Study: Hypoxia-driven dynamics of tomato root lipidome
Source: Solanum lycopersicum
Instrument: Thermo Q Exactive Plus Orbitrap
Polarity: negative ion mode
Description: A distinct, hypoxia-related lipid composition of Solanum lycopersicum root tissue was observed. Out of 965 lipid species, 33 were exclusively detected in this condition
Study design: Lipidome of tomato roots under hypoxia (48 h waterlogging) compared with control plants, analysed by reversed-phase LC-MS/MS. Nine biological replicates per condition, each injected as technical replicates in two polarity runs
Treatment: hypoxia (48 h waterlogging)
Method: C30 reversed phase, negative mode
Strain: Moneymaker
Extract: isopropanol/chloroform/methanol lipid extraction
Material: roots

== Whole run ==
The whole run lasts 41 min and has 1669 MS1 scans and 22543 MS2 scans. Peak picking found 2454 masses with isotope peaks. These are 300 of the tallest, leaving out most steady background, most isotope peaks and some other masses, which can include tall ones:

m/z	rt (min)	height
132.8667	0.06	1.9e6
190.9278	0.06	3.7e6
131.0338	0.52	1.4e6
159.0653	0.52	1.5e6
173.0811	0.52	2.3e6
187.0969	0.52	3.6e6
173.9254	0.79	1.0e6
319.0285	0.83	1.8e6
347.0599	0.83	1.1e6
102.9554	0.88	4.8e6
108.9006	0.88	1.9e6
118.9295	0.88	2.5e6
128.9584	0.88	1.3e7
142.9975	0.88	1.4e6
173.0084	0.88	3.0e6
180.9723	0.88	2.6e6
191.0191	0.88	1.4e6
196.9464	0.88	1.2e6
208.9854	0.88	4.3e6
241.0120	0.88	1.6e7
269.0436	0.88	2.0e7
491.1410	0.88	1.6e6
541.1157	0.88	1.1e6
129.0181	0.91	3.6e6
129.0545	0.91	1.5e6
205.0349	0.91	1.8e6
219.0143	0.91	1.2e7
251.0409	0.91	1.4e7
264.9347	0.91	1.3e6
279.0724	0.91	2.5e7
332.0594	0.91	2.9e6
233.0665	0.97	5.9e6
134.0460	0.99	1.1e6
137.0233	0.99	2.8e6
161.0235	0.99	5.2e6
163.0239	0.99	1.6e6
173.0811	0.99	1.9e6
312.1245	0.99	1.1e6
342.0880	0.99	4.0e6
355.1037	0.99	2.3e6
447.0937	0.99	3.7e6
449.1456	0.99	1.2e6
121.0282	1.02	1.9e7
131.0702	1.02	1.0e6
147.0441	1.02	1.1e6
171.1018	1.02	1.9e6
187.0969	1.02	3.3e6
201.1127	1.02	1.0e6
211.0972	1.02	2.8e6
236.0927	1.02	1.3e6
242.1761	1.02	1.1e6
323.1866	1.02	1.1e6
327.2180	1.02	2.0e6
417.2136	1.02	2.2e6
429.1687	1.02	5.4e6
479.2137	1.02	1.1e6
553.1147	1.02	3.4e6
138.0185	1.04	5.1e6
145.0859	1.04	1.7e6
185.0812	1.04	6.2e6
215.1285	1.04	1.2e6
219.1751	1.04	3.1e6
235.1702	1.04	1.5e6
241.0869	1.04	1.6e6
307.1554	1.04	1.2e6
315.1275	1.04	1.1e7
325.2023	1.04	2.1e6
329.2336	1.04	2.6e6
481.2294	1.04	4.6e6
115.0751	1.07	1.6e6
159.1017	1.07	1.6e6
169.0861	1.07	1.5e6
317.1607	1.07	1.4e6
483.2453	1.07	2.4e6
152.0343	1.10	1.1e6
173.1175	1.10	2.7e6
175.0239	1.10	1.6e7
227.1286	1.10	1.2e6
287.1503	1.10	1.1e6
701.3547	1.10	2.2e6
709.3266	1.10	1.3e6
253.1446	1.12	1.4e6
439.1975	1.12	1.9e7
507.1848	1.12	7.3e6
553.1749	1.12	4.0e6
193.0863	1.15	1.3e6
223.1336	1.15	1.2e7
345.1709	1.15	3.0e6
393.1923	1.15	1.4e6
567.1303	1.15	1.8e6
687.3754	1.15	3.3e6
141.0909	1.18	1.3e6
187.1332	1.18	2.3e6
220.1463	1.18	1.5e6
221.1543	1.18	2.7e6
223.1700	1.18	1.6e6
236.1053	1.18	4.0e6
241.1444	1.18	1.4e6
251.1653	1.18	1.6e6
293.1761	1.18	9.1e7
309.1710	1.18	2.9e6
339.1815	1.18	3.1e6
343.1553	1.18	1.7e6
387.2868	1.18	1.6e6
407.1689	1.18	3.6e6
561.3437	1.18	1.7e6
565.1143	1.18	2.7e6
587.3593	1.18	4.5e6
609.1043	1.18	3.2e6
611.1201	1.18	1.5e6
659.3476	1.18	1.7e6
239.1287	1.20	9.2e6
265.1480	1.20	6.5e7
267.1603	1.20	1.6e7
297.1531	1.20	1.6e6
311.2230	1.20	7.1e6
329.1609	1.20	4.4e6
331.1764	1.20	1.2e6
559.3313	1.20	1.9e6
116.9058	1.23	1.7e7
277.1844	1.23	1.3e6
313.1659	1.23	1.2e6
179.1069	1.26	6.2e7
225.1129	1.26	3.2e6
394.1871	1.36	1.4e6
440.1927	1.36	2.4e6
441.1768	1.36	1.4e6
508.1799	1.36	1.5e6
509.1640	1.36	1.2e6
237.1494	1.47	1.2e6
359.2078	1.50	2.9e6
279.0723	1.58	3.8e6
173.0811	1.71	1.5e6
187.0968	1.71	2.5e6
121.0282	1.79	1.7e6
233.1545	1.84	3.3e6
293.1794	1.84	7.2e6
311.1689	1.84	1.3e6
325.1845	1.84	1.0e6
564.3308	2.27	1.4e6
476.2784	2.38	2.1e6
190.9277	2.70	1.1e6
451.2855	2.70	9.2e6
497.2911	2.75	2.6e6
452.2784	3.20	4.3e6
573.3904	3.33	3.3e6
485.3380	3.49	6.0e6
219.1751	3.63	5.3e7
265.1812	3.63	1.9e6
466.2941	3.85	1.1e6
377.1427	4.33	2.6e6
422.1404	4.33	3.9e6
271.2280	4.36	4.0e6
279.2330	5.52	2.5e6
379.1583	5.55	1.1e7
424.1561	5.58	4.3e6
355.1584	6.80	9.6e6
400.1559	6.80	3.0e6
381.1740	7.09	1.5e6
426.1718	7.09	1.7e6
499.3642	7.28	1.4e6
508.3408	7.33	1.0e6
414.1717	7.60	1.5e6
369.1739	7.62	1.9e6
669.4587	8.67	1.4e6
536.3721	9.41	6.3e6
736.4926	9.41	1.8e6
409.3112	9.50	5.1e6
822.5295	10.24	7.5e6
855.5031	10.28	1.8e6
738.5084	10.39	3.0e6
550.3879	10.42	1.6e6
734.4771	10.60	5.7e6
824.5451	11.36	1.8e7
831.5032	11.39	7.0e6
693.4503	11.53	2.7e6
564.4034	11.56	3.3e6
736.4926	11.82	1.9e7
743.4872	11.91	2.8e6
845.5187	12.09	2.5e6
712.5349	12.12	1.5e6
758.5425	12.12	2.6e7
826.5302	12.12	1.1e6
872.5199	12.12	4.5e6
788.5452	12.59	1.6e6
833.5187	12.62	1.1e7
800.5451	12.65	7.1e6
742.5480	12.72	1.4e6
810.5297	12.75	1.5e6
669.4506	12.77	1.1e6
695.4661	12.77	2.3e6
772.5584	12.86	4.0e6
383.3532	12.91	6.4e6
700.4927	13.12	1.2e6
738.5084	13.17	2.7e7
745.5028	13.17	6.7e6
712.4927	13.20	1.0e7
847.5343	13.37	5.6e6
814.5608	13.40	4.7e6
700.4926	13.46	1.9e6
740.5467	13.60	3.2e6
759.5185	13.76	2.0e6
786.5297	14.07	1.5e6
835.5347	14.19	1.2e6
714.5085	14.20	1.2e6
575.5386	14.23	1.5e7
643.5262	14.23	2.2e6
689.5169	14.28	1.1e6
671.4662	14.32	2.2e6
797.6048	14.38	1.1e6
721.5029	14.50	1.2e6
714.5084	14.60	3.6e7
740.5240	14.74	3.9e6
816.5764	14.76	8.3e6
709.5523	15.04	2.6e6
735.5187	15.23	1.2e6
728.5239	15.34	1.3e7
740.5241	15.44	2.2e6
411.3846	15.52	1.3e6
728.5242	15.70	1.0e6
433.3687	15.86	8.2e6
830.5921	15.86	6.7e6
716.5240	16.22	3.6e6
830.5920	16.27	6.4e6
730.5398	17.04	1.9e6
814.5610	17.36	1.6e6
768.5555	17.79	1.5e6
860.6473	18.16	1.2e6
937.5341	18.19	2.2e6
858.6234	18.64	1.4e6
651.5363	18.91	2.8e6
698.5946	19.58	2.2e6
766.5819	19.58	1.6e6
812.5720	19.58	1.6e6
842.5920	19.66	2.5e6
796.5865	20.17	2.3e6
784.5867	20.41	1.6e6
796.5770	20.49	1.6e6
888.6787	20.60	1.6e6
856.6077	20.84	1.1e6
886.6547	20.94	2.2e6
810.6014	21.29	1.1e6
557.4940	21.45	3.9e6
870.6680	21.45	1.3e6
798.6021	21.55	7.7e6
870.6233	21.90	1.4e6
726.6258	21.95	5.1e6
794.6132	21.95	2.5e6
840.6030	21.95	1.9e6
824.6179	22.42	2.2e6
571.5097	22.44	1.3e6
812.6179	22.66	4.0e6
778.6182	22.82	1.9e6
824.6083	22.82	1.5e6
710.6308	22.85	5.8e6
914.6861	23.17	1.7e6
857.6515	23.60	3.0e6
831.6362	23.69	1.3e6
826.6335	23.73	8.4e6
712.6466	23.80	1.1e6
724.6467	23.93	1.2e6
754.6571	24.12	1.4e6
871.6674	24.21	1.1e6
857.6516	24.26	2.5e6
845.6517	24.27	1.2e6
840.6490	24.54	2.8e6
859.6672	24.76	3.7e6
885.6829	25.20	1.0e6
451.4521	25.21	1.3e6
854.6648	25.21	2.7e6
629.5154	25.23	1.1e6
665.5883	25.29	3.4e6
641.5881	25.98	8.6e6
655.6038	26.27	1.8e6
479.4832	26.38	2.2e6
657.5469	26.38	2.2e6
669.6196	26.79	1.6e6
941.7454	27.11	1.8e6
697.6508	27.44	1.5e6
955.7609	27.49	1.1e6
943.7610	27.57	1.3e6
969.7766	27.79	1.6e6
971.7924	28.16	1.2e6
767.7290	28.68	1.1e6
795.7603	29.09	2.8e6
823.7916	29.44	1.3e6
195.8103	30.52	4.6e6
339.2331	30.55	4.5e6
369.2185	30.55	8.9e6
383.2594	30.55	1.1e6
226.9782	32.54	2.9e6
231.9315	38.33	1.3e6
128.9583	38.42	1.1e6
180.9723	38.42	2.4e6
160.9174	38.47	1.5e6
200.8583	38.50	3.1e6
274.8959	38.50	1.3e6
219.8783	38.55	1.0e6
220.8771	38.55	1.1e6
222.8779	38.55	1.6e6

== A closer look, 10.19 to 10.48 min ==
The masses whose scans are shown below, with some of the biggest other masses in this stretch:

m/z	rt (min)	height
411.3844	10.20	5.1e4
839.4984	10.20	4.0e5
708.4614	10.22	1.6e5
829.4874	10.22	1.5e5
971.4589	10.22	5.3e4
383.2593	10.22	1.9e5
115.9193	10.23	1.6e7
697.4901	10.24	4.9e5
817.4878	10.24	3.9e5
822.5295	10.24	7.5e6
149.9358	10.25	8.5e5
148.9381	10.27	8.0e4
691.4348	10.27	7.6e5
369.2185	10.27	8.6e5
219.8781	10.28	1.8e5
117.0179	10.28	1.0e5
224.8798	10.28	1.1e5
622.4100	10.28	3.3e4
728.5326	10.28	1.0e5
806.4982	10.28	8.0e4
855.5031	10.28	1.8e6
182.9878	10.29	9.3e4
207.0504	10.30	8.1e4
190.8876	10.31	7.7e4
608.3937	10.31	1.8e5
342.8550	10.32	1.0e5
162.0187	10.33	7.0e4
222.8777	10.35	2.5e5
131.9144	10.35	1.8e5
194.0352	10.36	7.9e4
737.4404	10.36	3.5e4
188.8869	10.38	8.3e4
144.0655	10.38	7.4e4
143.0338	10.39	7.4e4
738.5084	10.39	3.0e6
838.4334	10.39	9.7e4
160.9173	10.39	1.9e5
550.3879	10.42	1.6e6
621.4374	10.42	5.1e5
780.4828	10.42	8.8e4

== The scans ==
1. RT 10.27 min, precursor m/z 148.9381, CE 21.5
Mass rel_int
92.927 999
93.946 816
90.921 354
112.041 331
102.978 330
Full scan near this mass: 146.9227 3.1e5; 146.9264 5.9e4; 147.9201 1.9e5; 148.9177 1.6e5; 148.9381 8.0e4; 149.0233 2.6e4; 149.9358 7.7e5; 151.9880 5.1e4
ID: Reads as inorganic or metal-containing ion. The spectrum may be mixed.

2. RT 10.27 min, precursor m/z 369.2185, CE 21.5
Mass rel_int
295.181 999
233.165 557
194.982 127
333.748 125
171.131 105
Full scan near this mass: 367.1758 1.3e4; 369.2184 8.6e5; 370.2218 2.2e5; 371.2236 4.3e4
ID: Assigned ions: 295.181 C19H23N2O-, 233.165 C14H21N2O-. Tentative composition C22H29N2O3-.

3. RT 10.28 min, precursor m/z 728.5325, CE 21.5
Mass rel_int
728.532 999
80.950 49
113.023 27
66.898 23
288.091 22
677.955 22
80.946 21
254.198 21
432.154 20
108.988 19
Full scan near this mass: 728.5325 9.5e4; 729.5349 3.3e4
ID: Tentative composition C40H74NO10-. This scan alone may not settle the call.

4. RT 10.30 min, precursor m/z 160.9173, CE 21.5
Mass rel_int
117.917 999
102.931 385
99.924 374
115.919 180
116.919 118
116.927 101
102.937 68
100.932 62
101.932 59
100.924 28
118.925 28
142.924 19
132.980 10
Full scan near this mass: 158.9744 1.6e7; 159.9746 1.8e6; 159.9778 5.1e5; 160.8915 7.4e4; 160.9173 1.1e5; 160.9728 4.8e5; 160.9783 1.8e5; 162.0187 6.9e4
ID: Reads as inorganic or metal-containing ion. The spectrum may be mixed.

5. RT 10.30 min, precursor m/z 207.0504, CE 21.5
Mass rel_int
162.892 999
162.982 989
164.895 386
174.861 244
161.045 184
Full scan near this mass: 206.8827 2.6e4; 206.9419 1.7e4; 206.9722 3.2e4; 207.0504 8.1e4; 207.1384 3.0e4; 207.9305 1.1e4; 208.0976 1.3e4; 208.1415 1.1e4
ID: Reads as inorganic or metal-containing ion. The spectrum may be mixed.

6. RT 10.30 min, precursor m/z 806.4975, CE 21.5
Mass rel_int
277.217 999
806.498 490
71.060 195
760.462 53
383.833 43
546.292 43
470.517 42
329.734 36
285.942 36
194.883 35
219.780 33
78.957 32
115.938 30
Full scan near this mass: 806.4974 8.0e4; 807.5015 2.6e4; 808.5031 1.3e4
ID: Tentative composition C42H74NNaO10P-. Another ion of the same compound would help confirm this.

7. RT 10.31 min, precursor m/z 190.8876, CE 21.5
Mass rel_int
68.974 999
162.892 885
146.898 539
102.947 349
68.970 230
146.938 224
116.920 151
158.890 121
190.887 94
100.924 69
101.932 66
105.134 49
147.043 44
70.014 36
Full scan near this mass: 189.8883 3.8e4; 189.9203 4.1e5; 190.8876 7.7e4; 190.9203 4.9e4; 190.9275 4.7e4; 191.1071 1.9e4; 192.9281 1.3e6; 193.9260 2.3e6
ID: Reads as inorganic or metal-containing ion. The spectrum may be mixed.

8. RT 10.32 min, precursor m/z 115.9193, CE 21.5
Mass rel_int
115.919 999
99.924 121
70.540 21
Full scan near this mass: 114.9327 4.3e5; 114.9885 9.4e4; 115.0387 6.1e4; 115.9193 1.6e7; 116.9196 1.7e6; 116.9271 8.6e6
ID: Reads as inorganic or metal-containing ion. This scan alone may not settle the call.

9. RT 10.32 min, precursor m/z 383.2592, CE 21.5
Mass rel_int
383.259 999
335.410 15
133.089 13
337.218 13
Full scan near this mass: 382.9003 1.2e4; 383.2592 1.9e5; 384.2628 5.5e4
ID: Mass differences fit C2H6O to 337.218. Tentative composition C25H35O3-. This scan alone may not settle the call.

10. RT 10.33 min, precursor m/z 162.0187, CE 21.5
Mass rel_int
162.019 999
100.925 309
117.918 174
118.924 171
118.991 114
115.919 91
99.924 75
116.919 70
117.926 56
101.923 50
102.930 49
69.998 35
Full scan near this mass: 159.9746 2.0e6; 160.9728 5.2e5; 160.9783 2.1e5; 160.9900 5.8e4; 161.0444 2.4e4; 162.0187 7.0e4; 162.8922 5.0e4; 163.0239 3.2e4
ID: Reads as inorganic or metal-containing ion. The spectrum may be mixed.

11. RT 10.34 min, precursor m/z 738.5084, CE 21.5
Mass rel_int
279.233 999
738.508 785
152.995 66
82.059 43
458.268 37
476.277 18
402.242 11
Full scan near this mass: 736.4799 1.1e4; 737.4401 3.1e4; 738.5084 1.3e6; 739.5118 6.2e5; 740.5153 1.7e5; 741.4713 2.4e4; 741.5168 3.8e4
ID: Ion C41H73NO8P-, likely [M-H]- of C41H74NO8P; structure open.

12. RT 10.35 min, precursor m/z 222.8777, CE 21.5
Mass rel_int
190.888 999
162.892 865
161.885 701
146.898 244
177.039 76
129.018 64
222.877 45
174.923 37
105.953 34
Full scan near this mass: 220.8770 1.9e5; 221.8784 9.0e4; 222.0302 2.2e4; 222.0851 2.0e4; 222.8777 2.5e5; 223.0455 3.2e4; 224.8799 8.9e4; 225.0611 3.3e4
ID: Reads as inorganic or metal-containing ion.

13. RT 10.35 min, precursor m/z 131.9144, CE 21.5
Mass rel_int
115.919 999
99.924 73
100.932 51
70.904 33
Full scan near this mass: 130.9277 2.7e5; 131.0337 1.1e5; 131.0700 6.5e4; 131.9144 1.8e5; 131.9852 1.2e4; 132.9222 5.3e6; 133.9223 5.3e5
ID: Reads as inorganic or metal-containing ion. This scan alone may not settle the call.

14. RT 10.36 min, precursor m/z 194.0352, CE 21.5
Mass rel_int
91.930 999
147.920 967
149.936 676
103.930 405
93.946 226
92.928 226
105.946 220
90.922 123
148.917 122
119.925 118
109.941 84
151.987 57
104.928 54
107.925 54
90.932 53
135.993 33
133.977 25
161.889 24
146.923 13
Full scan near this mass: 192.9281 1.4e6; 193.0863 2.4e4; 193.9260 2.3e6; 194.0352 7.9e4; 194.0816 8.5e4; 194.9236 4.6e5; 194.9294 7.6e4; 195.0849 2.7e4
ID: Reads as inorganic or metal-containing ion. The spectrum may be mixed.

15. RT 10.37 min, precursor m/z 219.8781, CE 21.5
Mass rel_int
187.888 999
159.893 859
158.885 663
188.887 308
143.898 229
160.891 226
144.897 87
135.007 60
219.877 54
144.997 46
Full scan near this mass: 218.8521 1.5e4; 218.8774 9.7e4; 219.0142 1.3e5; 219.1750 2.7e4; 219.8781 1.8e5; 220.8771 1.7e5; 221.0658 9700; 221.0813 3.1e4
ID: Reads as inorganic or metal-containing ion.

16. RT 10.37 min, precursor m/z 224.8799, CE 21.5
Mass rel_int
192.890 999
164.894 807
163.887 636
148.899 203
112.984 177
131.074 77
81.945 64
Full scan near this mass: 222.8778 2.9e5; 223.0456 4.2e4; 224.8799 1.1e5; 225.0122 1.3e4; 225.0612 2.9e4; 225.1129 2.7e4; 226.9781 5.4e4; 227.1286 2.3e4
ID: Reads as inorganic or metal-containing ion.

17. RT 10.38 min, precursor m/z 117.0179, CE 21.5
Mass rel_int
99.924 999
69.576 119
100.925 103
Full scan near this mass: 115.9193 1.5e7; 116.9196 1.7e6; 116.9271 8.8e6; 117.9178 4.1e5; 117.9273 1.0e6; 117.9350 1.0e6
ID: Reads as inorganic or metal-containing ion. This scan alone may not settle the call. The spectrum may be mixed.

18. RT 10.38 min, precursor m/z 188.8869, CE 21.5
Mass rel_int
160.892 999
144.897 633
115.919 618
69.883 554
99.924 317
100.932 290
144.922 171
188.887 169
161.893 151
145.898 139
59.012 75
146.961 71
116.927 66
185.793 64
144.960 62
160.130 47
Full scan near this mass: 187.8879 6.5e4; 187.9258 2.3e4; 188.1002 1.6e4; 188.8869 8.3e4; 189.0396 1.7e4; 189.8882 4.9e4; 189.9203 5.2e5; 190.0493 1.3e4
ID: Reads as inorganic or metal-containing ion.

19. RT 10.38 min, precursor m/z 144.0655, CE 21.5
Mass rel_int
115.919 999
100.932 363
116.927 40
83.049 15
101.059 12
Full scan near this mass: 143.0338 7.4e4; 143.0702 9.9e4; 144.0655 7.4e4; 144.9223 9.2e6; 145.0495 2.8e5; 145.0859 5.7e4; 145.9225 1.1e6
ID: Reads as inorganic or metal-containing ion.

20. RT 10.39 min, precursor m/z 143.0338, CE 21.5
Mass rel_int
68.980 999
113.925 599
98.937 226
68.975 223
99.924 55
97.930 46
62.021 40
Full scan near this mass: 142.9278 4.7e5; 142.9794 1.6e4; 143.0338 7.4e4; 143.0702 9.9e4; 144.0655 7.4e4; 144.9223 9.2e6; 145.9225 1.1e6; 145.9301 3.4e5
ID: Reads as inorganic or metal-containing ion. This scan alone may not settle the call. The spectrum may be mixed.

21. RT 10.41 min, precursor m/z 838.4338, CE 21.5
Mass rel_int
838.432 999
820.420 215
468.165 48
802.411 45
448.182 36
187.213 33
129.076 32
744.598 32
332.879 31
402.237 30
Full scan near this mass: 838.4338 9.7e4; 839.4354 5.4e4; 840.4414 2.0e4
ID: Likely salt cluster ion: H5O3Cl13Na11K2-.

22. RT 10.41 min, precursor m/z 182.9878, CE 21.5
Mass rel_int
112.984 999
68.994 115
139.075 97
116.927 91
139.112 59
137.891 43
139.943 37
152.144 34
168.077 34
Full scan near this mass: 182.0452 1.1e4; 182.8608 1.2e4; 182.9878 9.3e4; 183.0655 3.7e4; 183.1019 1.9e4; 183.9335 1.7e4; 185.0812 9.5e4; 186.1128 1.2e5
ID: Reads as inorganic or metal-containing ion.

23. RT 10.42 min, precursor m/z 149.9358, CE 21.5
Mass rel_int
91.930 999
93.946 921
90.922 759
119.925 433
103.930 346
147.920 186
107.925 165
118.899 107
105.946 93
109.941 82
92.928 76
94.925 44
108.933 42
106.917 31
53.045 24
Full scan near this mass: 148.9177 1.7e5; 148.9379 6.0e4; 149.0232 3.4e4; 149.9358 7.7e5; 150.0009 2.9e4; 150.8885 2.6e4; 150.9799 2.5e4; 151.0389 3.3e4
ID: Reads as inorganic or metal-containing ion.

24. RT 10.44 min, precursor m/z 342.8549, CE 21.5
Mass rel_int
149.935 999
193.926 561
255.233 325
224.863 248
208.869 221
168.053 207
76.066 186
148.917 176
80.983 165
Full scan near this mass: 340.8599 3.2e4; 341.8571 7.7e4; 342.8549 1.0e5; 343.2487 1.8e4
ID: Reads as inorganic or metal-containing ion. This scan alone may not settle the call.

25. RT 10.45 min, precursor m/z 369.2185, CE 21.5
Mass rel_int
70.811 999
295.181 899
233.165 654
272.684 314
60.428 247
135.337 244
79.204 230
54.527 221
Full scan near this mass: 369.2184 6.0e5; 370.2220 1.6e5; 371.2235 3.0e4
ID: Tentative composition C22H29N2O3-. Much of the strong signal is not assigned to this ion.

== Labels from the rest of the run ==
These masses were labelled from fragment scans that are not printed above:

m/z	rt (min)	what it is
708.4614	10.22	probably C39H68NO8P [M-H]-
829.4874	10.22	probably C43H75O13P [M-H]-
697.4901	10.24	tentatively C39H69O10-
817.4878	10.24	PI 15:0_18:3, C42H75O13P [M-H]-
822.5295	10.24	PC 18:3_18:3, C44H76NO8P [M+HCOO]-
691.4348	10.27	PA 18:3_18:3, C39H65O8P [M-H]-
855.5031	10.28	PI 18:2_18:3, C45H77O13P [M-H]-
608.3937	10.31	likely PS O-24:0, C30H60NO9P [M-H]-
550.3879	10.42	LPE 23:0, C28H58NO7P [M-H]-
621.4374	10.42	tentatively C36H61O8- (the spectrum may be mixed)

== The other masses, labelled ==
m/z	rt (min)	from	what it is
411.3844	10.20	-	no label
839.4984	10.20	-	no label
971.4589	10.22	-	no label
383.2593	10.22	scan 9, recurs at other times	tentatively C25H35O3- (perhaps background, or a peak's tail)
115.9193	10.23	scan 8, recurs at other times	probably an inorganic or metal-containing ion (perhaps background, or a peak's tail)
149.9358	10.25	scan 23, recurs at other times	probably an inorganic or metal-containing ion (perhaps background, or a peak's tail)
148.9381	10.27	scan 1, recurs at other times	probably an inorganic or metal-containing ion (perhaps background, or a peak's tail)
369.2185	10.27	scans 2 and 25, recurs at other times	tentatively C22H29N2O3- (perhaps background, or a peak's tail)
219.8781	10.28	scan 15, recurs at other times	probably an inorganic or metal-containing ion (perhaps background, or a peak's tail)
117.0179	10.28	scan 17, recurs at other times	probably an inorganic or metal-containing ion (perhaps background, or a peak's tail)
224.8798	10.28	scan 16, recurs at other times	probably an inorganic or metal-containing ion (perhaps background, or a peak's tail)
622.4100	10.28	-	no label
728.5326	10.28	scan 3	tentatively C40H74NO10-
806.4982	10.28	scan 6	tentatively C42H74NNaO10P-
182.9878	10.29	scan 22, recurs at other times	probably an inorganic or metal-containing ion (perhaps background, or a peak's tail)
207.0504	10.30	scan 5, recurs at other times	probably an inorganic or metal-containing ion (perhaps background, or a peak's tail)
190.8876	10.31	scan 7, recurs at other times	probably an inorganic or metal-containing ion (perhaps background, or a peak's tail)
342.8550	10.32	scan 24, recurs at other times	probably an inorganic or metal-containing ion (perhaps background, or a peak's tail)
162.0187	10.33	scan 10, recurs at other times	probably an inorganic or metal-containing ion (perhaps background, or a peak's tail)
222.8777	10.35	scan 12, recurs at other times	probably an inorganic or metal-containing ion (perhaps background, or a peak's tail)
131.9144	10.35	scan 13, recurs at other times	probably an inorganic or metal-containing ion (perhaps background, or a peak's tail)
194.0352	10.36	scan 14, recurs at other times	probably an inorganic or metal-containing ion (perhaps background, or a peak's tail)
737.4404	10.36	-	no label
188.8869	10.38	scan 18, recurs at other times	probably an inorganic or metal-containing ion (perhaps background, or a peak's tail)
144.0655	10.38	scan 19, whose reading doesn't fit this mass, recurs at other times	no label (perhaps background, or a peak's tail)
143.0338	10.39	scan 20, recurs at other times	probably an inorganic or metal-containing ion (perhaps background, or a peak's tail)
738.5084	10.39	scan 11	probably C41H74NO8P [M-H]-
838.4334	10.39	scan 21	probably a salt cluster ion
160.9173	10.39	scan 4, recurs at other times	probably an inorganic or metal-containing ion (perhaps background, or a peak's tail)
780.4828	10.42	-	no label